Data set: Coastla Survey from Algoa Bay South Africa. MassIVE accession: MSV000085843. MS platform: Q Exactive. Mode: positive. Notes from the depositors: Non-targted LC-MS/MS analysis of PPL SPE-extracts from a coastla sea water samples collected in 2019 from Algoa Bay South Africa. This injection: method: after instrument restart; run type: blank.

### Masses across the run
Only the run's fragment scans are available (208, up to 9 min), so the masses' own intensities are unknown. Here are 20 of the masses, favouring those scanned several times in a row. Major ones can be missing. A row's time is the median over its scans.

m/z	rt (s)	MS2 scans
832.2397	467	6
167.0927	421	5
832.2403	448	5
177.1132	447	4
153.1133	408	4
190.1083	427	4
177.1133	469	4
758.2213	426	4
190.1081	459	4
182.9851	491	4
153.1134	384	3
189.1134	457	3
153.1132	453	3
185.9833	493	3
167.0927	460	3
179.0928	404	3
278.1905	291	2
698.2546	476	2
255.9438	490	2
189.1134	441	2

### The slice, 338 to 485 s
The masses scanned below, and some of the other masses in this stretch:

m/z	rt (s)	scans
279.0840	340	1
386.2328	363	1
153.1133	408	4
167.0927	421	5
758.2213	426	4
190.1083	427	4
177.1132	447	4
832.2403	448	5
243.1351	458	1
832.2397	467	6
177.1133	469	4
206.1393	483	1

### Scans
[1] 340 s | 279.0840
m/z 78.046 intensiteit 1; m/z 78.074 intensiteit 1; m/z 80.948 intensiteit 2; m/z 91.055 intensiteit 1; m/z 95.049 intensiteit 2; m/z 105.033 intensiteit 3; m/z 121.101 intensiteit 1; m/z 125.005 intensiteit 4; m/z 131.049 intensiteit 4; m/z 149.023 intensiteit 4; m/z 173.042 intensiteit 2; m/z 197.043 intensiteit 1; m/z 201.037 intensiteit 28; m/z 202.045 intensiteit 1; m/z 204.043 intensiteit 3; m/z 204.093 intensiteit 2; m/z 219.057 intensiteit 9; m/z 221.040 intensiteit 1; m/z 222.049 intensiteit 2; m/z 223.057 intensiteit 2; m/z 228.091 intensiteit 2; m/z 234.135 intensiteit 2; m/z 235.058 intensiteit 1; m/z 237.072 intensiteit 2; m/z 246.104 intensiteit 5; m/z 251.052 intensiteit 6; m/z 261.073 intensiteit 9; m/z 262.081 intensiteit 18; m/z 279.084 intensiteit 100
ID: Ion formula C18H15OS+; adduct and structure open. (p = 0.90).
Candidates for C18H14OS [M+H]+, with the chance of each:
  1-(benzenesulfinyl)-2-phenylbenzene, O=S(c1ccccc1)c1ccccc1-c1ccccc1 (0.06)
  1-(benzenesulfinyl)-4-phenylbenzene, O=S(c1ccccc1)c1ccc(-c2ccccc2)cc1 (0.06)
  1-(benzenesulfinyl)-3-phenylbenzene, O=S(c1ccccc1)c1cccc(-c2ccccc2)c1 (0.03)
  none of these (0.85)
Peak formulas, by exact mass:
  91.055 = C7H7+
  95.049 = C6H7O+
  105.033 = C7H5O+
  125.005 = C6H5OS+
  131.049 = C9H7O+
  173.042 = C11H9S+
  201.037 = C12H9OS+ (loss of C6H6)
  235.058 = C16H11S+ (loss of C2H4O)
  246.104 = C18H14O+•
  261.073 = C18H13S+ (loss of H2O)
  262.081 = C18H14S+•
  279.084 = C18H15OS+ precursor

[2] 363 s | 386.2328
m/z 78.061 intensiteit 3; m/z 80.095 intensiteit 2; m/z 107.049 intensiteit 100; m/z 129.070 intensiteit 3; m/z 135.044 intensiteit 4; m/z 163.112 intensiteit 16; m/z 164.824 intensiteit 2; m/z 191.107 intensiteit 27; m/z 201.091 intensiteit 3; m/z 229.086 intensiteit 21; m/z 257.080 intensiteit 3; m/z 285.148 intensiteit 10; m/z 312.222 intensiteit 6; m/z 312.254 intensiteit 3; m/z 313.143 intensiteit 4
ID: C23H32NO4+; most likely C23H28O4 as [M+NH4]+. No structure assigned. (p = 0.91). Likely class: Benzene and substituted derivatives.
Candidates for C23H28O4 [M+NH4]+, with the chance of each:
  CC(C)(C)c1cc(C=O)cc(Cc2cc(C=O)cc(C(C)(C)C)c2O)c1O (0.12)
  CC(C)(C)c1cc(Cc2ccc(OC=O)c(C(C)(C)C)c2)ccc1OC=O (in silico) (0.03)
  none of these (0.85)
Peak formulas, by exact mass:
  107.049 = C7H7O+
  135.044 = C8H7O2+
  163.112 = C11H15O+
  191.107 = C12H15O2+
  229.086 = C14H13O3+
  285.148 = C18H21O3+

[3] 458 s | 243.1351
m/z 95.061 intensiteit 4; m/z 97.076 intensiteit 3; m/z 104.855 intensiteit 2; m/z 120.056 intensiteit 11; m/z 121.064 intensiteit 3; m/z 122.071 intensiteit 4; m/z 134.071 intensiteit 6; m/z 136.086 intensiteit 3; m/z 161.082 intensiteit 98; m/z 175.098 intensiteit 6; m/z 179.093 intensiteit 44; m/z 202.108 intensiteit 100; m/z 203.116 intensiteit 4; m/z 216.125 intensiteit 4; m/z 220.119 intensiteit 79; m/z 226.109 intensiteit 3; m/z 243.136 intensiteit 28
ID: Ion formula C12H15N6+; adduct and structure open. Another ion of the same compound would help confirm this. (p = 0.97).
Peak formulas, by exact mass:
  95.061 = C5H7N2+
  120.056 = C6H6N3+
  134.071 = C7H8N3+
  161.082 = C8H9N4+ (loss of C4H6N2)
  175.098 = C9H11N4+ (loss of C3H4N2)
  202.108 = C10H12N5+ (loss of C2H3N)
  243.136 = C12H15N6+ precursor

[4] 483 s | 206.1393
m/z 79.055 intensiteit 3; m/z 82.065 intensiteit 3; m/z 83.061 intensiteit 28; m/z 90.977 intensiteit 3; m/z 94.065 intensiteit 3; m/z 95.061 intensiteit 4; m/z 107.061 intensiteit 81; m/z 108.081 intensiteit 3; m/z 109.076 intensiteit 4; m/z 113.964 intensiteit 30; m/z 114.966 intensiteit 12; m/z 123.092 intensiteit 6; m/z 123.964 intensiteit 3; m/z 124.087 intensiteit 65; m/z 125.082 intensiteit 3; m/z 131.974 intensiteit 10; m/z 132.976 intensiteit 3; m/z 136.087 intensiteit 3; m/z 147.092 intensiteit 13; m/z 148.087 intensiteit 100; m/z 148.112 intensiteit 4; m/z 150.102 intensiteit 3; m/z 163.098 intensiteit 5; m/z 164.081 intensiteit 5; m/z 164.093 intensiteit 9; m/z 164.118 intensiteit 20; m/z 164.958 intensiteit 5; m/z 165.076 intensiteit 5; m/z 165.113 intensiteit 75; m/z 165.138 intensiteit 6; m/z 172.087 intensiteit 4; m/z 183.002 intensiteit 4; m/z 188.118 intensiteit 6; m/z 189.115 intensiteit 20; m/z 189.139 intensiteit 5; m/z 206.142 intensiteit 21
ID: Ion formula C10H16N5+; adduct and structure open. (p = 1.00).
Peak formulas, by exact mass:
  83.061 = C4H7N2+
  107.061 = C6H7N2+ (loss of C4H9N3)
  123.092 = C7H11N2+ (loss of C3H5N3)
  124.087 = C6H10N3+ (loss of C4H6N2)
  147.092 = C9H11N2+ (loss of CH5N3)
  148.087 = C8H10N3+ (loss of C2H6N2)
  163.098 = C8H11N4+ (loss of C2H5N)
  164.093 = C7H10N5+ (loss of C3H6)
  164.118 = C9H14N3+ (loss of CH2N2)
  165.113 = C8H13N4+ (loss of C2H3N)
  189.115 = C10H13N4+ (loss of NH3)
  206.142 = C10H16N5+ precursor

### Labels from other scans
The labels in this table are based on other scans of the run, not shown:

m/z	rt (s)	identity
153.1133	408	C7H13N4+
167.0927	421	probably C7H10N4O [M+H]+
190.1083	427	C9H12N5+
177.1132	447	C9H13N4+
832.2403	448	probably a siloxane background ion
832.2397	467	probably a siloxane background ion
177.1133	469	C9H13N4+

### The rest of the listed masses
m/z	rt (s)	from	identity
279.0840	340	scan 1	C18H15OS+
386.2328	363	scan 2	probably C23H28O4 [M+NH4]+
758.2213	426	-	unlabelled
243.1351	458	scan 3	probably C12H15N6+
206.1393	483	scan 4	C10H16N5+